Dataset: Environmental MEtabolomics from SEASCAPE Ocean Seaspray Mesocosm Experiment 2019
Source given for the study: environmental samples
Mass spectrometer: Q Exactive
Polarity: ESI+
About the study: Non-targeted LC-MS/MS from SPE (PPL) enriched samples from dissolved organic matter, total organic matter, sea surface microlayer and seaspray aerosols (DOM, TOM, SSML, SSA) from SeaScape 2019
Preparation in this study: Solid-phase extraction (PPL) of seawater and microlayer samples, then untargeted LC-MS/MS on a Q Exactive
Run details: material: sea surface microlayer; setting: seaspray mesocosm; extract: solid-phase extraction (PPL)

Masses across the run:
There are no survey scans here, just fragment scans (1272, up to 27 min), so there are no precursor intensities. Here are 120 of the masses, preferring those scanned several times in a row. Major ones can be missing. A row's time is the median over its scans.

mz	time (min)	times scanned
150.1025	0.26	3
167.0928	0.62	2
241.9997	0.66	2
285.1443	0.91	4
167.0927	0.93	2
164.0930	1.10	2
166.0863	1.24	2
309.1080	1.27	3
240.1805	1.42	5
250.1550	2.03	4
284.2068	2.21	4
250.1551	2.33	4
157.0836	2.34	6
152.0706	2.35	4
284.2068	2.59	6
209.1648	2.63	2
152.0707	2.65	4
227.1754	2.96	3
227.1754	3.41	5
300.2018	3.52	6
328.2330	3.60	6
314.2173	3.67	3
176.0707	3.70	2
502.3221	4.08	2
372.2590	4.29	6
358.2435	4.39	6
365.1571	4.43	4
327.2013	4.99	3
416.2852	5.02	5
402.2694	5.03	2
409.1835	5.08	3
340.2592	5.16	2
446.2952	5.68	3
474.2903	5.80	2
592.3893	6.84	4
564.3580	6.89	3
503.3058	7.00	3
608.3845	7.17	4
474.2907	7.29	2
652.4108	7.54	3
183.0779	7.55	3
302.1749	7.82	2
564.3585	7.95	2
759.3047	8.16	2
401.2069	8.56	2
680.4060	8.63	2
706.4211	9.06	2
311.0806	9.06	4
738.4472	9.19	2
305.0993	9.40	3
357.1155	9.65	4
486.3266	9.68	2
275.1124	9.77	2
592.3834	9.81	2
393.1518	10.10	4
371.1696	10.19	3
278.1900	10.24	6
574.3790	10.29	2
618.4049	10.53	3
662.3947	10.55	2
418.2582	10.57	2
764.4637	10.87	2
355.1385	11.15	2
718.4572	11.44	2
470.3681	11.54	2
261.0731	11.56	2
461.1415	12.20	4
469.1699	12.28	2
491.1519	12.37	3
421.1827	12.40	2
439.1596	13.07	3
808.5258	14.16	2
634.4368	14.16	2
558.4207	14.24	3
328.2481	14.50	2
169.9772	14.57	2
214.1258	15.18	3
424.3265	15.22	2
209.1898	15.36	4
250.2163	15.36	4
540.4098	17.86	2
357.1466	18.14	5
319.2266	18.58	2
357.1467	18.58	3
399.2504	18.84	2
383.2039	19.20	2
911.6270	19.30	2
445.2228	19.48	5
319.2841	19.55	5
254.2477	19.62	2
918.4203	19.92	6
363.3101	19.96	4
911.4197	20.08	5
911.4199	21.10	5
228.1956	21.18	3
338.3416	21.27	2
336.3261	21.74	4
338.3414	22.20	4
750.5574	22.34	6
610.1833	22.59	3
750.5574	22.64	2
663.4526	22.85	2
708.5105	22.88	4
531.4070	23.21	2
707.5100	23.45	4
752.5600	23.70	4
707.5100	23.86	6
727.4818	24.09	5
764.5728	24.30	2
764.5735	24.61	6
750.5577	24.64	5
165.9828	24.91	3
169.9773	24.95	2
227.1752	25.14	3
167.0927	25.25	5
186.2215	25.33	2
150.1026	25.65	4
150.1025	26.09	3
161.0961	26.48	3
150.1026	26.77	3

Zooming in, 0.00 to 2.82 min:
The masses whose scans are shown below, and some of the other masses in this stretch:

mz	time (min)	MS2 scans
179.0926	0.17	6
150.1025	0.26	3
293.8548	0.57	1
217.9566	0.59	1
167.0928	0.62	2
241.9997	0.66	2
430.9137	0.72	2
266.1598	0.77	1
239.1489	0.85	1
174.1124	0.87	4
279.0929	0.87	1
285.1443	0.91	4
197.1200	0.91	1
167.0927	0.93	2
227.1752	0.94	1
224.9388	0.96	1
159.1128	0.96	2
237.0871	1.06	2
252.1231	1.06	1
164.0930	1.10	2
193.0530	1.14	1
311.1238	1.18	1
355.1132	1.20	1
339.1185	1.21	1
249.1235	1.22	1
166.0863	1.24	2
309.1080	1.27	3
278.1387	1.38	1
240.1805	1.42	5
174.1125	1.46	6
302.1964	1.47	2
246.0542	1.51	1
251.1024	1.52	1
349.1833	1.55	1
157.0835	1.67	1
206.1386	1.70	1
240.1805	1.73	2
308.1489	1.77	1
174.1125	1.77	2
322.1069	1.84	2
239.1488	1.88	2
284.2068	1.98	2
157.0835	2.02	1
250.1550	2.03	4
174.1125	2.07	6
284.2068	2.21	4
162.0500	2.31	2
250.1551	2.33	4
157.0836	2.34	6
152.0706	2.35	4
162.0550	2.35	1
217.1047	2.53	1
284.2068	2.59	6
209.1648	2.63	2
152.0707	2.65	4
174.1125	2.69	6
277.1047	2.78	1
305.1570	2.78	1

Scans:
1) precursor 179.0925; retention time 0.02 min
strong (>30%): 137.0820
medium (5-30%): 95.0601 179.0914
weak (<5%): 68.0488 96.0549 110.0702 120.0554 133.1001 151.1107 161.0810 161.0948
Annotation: C8H11N4O+; most likely C8H10N4O as [M+H]+. No structure assigned.
Annotated peaks: 95.0601 C5H7N2+ | 137.0820 C6H9N4+ | 179.0914 C8H11N4O+ (precursor)

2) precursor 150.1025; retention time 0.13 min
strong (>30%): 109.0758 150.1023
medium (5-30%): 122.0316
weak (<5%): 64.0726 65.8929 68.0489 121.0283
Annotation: Composition C8H12N3+; not identified further.
Annotated peaks: 68.0489 C4H6N+ | 109.0758 C6H9N2+ | 150.1023 C8H12N3+ (precursor)

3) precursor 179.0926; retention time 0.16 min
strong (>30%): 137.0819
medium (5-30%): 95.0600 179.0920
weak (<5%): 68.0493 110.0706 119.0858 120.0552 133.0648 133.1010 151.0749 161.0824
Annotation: Composition C8H11N4O+; not identified further.
Annotated peaks: 95.0600 C5H7N2+ | 137.0819 C6H9N4+ | 161.0824 C8H9N4+ | 179.0920 C8H11N4O+ (precursor)

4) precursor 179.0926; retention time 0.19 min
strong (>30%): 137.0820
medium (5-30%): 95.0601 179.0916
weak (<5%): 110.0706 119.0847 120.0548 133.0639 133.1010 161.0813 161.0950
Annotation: Composition C8H11N4O+; not identified further.
Annotated peaks: 95.0601 C5H7N2+ | 137.0820 C6H9N4+ | 179.0916 C8H11N4O+ (precursor)

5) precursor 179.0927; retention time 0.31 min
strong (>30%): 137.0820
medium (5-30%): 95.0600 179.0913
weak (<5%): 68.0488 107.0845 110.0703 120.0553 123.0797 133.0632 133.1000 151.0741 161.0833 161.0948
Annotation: Composition C8H11N4O+; not identified further.
Annotated peaks: 95.0600 C5H7N2+ | 137.0820 C6H9N4+ | 179.0913 C8H11N4O+ (precursor)

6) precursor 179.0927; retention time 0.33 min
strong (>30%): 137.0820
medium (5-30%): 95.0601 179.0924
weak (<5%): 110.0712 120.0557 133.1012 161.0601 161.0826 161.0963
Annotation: Composition C8H11N4O+; not identified further.
Annotated peaks: 95.0601 C5H7N2+ | 137.0820 C6H9N4+ | 179.0924 C8H11N4O+ (precursor)

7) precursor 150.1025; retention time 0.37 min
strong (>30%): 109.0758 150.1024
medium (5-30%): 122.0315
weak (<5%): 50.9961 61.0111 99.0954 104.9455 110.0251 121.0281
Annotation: Composition C8H12N3+; not identified further.
Annotated peaks: 109.0758 C6H9N2+ | 150.1024 C8H12N3+ (precursor)

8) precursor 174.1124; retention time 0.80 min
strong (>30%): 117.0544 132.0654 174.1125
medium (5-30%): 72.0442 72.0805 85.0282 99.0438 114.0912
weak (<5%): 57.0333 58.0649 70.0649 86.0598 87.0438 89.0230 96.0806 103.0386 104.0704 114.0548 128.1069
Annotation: C8H16NO3+; most likely C8H15NO3 as [M+H]+. No structure assigned.
Possible structures for C8H15NO3 [M+H]+ (probability): methyl 2-propan-2-yl-1,2-oxazolidine-5-carboxylate, COC(=O)C1CCN(C(C)C)O1 (17%) | something else (83%)
Annotated peaks: 72.0442 C3H6NO+ | 72.0805 C4H10N+ | 85.0282 C4H5O2+ | 89.0230 C3H5O3+ | 99.0438 C5H7O2+ | 114.0912 C6H12NO+ | 117.0544 C5H9O3+ | 132.0654 C5H10NO3+ | 174.1125 C8H16NO3+ (precursor)

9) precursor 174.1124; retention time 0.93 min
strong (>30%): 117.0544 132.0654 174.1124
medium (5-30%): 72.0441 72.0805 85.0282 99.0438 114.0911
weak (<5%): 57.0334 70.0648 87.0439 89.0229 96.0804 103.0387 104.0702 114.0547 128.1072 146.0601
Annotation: C8H16NO3+; most likely C8H15NO3 as [M+H]+. No structure assigned.
Possible structures for C8H15NO3 [M+H]+ (probability): methyl 2-propan-2-yl-1,2-oxazolidine-5-carboxylate, COC(=O)C1CCN(C(C)C)O1 (17%) | something else (83%)
Annotated peaks: 72.0441 C3H6NO+ | 72.0805 C4H10N+ | 85.0282 C4H5O2+ | 87.0439 C4H7O2+ | 89.0229 C3H5O3+ | 99.0438 C5H7O2+ | 114.0911 C6H12NO+ | 117.0544 C5H9O3+ | 132.0654 C5H10NO3+ | 174.1124 C8H16NO3+ (precursor)

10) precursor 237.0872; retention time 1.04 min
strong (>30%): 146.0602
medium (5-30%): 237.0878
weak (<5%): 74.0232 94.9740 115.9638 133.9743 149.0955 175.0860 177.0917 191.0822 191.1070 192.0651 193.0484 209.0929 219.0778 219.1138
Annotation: Composition C11H13N2O4+; not identified further.
Possible structures for C11H12N2O4 [M+H]+ (probability): 3-(3-hydroxy-2-oxo-2,3-dihydro-1H-indol-3-yl)-alanine, NC(CC1(O)C(=O)Nc2ccccc21)C(=O)O (34%) | O=C(O)C(Cc1c[nH]c2ccc(O)cc12)NO (6%) | Formylkynurenine, NC(CC(=O)c1ccccc1NC=O)C(=O)O (4%) | something else (56%)
Annotated peaks: 146.0602 C9H8NO+ | 237.0878 C11H13N2O4+ (precursor)

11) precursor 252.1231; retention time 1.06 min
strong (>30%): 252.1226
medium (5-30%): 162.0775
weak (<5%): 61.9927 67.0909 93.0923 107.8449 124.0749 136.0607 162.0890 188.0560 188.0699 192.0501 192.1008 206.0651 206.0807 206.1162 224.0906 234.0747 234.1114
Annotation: Neutral losses: H2O to 234.1114, C2H4 to 224.0906, C2H6O to 206.0807, C2H4O2 to 192.1008. Low-mass fragments fit 162.0775 C7H8N5+, 124.0749 C7H10NO+.

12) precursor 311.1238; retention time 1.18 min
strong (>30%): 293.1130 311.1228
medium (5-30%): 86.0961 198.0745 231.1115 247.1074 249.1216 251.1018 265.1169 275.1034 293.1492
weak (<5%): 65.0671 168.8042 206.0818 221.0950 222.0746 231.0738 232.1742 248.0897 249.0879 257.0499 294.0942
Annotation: C14H19N2O6+; most likely C14H18N2O6 as [M+H]+. No structure assigned. Class: Carboxylic acids and derivatives.
Annotated peaks: 86.0961 C5H12N+ | 231.1115 C13H15N2O2+ | 247.1074 C13H15N2O3+ | 251.1018 C12H15N2O4+ | 265.1169 C13H17N2O4+ | 293.1130 C14H17N2O5+ | 311.1228 C14H19N2O6+ (precursor)

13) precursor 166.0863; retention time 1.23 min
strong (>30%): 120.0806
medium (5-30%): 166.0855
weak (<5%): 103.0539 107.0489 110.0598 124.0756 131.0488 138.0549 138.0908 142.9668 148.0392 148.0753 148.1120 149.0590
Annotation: [M+H]+ of Phenylalanine (C9H11NO2); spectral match. NC(Cc1ccccc1)C(=O)O. Compound class: Carboxylic acids and derivatives.
Annotated peaks: 103.0539 C8H7+ | 107.0489 C7H7O+ | 120.0806 C8H10N+ | 131.0488 C9H7O+ | 149.0590 C9H9O2+ | 166.0855 C9H12NO2+ (precursor)

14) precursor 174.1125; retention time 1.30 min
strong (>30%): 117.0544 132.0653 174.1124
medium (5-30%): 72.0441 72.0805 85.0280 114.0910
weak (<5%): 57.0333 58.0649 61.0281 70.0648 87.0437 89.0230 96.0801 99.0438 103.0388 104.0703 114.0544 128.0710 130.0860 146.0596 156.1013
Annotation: C8H16NO3+; most likely C8H15NO3 as [M+H]+. No structure assigned.
Possible structures for C8H15NO3 [M+H]+ (probability): methyl 2-propan-2-yl-1,2-oxazolidine-5-carboxylate, COC(=O)C1CCN(C(C)C)O1 (17%) | something else (83%)
Annotated peaks: 72.0441 C3H6NO+ | 72.0805 C4H10N+ | 85.0280 C4H5O2+ | 87.0437 C4H7O2+ | 89.0230 C3H5O3+ | 99.0438 C5H7O2+ | 114.0910 C6H12NO+ | 117.0544 C5H9O3+ | 132.0653 C5H10NO3+ | 174.1124 C8H16NO3+ (precursor)

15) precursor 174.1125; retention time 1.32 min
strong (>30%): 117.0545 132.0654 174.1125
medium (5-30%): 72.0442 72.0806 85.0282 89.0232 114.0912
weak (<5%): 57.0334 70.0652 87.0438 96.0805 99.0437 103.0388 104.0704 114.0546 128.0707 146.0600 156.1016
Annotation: C8H16NO3+; most likely C8H15NO3 as [M+H]+. No structure assigned.
Possible structures for C8H15NO3 [M+H]+ (probability): methyl 2-propan-2-yl-1,2-oxazolidine-5-carboxylate, COC(=O)C1CCN(C(C)C)O1 (17%) | something else (83%)
Annotated peaks: 72.0442 C3H6NO+ | 72.0806 C4H10N+ | 85.0282 C4H5O2+ | 89.0232 C3H5O3+ | 114.0912 C6H12NO+ | 117.0545 C5H9O3+ | 132.0654 C5H10NO3+ | 174.1125 C8H16NO3+ (precursor)

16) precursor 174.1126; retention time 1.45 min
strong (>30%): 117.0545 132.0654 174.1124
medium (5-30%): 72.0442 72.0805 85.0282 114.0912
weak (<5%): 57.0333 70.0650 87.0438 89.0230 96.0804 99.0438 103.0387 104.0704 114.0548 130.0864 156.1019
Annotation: C8H16NO3+; most likely C8H15NO3 as [M+H]+. No structure assigned.
Possible structures for C8H15NO3 [M+H]+ (probability): methyl 2-propan-2-yl-1,2-oxazolidine-5-carboxylate, COC(=O)C1CCN(C(C)C)O1 (17%) | something else (83%)
Annotated peaks: 72.0442 C3H6NO+ | 72.0805 C4H10N+ | 85.0282 C4H5O2+ | 87.0438 C4H7O2+ | 89.0230 C3H5O3+ | 114.0912 C6H12NO+ | 117.0545 C5H9O3+ | 132.0654 C5H10NO3+ | 174.1124 C8H16NO3+ (precursor)

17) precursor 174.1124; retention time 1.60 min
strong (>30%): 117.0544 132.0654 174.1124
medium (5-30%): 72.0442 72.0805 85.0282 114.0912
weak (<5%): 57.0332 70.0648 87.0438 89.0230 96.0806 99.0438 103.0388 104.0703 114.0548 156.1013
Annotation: C8H16NO3+; most likely C8H15NO3 as [M+H]+. No structure assigned.
Possible structures for C8H15NO3 [M+H]+ (probability): methyl 2-propan-2-yl-1,2-oxazolidine-5-carboxylate, COC(=O)C1CCN(C(C)C)O1 (17%) | something else (83%)
Annotated peaks: 72.0442 C3H6NO+ | 72.0805 C4H10N+ | 85.0282 C4H5O2+ | 87.0438 C4H7O2+ | 89.0230 C3H5O3+ | 114.0912 C6H12NO+ | 117.0544 C5H9O3+ | 132.0654 C5H10NO3+ | 174.1124 C8H16NO3+ (precursor)

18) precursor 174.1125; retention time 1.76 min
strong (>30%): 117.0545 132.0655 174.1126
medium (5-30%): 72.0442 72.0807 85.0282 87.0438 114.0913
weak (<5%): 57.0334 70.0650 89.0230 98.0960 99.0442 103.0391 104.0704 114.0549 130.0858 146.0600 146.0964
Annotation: C8H16NO3+; most likely C8H15NO3 as [M+H]+. No structure assigned.
Possible structures for C8H15NO3 [M+H]+ (probability): methyl 2-propan-2-yl-1,2-oxazolidine-5-carboxylate, COC(=O)C1CCN(C(C)C)O1 (17%) | something else (83%)
Annotated peaks: 72.0442 C3H6NO+ | 72.0807 C4H10N+ | 85.0282 C4H5O2+ | 87.0438 C4H7O2+ | 114.0913 C6H12NO+ | 117.0545 C5H9O3+ | 132.0655 C5H10NO3+ | 174.1126 C8H16NO3+ (precursor)

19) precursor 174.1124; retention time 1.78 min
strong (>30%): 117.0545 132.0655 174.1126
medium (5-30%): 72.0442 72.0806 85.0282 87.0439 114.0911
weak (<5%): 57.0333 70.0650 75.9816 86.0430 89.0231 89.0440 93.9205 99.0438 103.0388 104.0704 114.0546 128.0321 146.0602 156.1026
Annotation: C8H16NO3+; most likely C8H15NO3 as [M+H]+. No structure assigned.
Possible structures for C8H15NO3 [M+H]+ (probability): methyl 2-propan-2-yl-1,2-oxazolidine-5-carboxylate, COC(=O)C1CCN(C(C)C)O1 (17%) | something else (83%)
Annotated peaks: 72.0442 C3H6NO+ | 72.0806 C4H10N+ | 85.0282 C4H5O2+ | 87.0439 C4H7O2+ | 114.0911 C6H12NO+ | 117.0545 C5H9O3+ | 132.0655 C5H10NO3+ | 174.1126 C8H16NO3+ (precursor)

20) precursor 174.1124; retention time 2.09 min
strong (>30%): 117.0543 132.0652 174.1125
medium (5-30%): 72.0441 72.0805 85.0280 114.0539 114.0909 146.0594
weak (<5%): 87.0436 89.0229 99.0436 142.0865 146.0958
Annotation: C8H16NO3+; most likely C8H15NO3 as [M+H]+. No structure assigned.
Possible structures for C8H15NO3 [M+H]+ (probability): methyl 2-propan-2-yl-1,2-oxazolidine-5-carboxylate, COC(=O)C1CCN(C(C)C)O1 (17%) | something else (83%)
Annotated peaks: 72.0441 C3H6NO+ | 72.0805 C4H10N+ | 85.0280 C4H5O2+ | 114.0539 C5H8NO2+ | 114.0909 C6H12NO+ | 117.0543 C5H9O3+ | 132.0652 C5H10NO3+ | 174.1125 C8H16NO3+ (precursor)

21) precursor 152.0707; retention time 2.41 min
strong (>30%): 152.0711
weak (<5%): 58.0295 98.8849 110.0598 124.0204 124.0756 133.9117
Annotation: Composition C8H10NO2+; not identified further.
Possible structures for C8H9NO2 [M+H]+ (probability): Acetaminophen, CC(=O)Nc1ccc(O)cc1 (16%) | something else (84%)
Annotated peaks: 58.0295 C2H4NO+ | 110.0598 C6H8NO+ | 124.0756 C7H10NO+ | 152.0711 C8H10NO2+ (precursor)

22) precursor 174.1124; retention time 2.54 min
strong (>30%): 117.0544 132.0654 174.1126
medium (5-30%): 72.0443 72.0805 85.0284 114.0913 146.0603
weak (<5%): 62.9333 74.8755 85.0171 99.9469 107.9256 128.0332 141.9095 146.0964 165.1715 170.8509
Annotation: C8H16NO3+; most likely C8H15NO3 as [M+H]+. No structure assigned.
Possible structures for C8H15NO3 [M+H]+ (probability): methyl 2-propan-2-yl-1,2-oxazolidine-5-carboxylate, COC(=O)C1CCN(C(C)C)O1 (16%) | something else (84%)
Annotated peaks: 72.0443 C3H6NO+ | 72.0805 C4H10N+ | 85.0284 C4H5O2+ | 114.0913 C6H12NO+ | 117.0544 C5H9O3+ | 132.0654 C5H10NO3+ | 174.1126 C8H16NO3+ (precursor)

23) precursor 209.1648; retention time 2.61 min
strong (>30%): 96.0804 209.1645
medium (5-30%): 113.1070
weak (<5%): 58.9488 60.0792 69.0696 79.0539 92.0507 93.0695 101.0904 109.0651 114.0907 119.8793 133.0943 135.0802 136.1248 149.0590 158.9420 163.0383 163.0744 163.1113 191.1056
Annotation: Composition C12H21N2O+; not identified further.
Possible structures for C12H20N2O [M+H]+ (probability): 1-(3,4,5,6-tetrahydro-2H-azepin-7-yl)azepan-2-one, O=C1CCCCCN1C1=NCCCCC1 (12%) | something else (88%)
Annotated peaks: 69.0696 C5H9+ | 96.0804 C6H10N+ | 113.1070 C6H13N2+ | 209.1645 C12H21N2O+ (precursor)

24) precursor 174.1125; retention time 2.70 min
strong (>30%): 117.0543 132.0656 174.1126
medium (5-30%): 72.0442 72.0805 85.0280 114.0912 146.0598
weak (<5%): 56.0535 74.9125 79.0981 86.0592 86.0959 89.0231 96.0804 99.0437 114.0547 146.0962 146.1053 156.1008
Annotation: C8H16NO3+; most likely C8H15NO3 as [M+H]+. No structure assigned.
Possible structures for C8H15NO3 [M+H]+ (probability): methyl 2-propan-2-yl-1,2-oxazolidine-5-carboxylate, COC(=O)C1CCN(C(C)C)O1 (16%) | something else (84%)
Annotated peaks: 72.0442 C3H6NO+ | 72.0805 C4H10N+ | 85.0280 C4H5O2+ | 86.0592 C4H8NO+ | 86.0959 C5H12N+ | 89.0231 C3H5O3+ | 96.0804 C6H10N+ | 99.0437 C5H7O2+ | 114.0547 C5H8NO2+ | 114.0912 C6H12NO+ | 117.0543 C5H9O3+ | 132.0656 C5H10NO3+ | 156.1008 C8H14NO2+ | 174.1126 C8H16NO3+ (precursor)

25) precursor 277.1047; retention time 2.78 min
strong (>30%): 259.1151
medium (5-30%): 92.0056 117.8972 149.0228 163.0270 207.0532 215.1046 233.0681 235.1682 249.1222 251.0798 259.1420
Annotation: Tentative composition C10H22KO6+. Another ion of the same compound would help confirm this. Much of the strong signal is not assigned to this ion.

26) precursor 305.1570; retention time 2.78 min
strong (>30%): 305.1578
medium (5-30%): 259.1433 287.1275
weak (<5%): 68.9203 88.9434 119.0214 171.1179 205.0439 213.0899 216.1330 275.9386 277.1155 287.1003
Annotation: Composition C12H26NaO7+; not identified further. Another ion of the same compound would help confirm this.

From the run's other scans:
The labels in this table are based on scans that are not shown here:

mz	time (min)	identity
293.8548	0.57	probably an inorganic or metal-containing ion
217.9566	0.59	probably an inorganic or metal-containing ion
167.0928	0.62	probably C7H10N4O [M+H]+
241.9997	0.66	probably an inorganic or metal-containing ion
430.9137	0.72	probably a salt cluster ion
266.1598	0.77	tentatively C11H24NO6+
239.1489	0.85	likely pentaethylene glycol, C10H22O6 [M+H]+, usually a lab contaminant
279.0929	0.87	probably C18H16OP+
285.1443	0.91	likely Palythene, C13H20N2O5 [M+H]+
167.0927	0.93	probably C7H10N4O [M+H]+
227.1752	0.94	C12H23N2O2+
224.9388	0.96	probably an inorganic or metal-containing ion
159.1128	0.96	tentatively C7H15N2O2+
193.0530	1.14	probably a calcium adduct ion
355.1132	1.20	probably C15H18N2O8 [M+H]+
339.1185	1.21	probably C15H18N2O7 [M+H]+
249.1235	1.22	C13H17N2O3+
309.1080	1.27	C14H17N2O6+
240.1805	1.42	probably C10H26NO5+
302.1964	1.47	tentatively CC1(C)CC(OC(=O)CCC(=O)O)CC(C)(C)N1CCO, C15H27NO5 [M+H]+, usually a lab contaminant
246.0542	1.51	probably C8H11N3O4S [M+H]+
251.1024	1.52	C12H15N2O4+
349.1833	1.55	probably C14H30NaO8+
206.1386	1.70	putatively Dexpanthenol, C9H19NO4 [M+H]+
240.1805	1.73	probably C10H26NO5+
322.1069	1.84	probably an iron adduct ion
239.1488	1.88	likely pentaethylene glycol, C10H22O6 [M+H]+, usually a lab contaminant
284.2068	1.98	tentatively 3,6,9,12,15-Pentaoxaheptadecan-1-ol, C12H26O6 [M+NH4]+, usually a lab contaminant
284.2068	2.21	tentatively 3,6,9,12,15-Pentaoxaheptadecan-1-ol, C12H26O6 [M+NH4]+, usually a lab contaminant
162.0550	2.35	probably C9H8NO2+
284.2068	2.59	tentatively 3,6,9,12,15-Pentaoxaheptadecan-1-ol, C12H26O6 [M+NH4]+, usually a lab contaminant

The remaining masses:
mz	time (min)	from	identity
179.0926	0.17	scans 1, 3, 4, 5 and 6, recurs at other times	probably C8H10N4O [M+H]+ (perhaps background, or a peak's tail)
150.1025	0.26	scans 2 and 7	C8H12N3+
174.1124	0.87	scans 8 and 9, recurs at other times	probably C8H15NO3 [M+H]+ (perhaps background, or a peak's tail)
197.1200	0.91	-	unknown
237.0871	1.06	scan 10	C11H13N2O4+
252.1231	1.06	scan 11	unknown
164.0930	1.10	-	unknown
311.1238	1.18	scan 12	probably C14H18N2O6 [M+H]+
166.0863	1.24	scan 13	putatively Phenylalanine, C9H11NO2 [M+H]+
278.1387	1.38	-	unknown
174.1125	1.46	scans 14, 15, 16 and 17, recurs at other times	probably C8H15NO3 [M+H]+ (perhaps background, or a peak's tail)
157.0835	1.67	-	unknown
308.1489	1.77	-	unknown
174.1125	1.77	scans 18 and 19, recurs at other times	probably C8H15NO3 [M+H]+ (perhaps background, or a peak's tail)
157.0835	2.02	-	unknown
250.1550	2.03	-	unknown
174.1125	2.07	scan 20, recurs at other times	probably C8H15NO3 [M+H]+ (perhaps background, or a peak's tail)
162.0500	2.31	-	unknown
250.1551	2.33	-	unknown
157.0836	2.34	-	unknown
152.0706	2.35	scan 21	C8H10NO2+
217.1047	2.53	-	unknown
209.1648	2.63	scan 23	C12H21N2O+
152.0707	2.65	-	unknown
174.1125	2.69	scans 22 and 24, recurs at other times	probably C8H15NO3 [M+H]+ (perhaps background, or a peak's tail)
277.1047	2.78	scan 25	tentatively C10H22KO6+ (the spectrum may be mixed)
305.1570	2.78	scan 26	probably C12H26NaO7+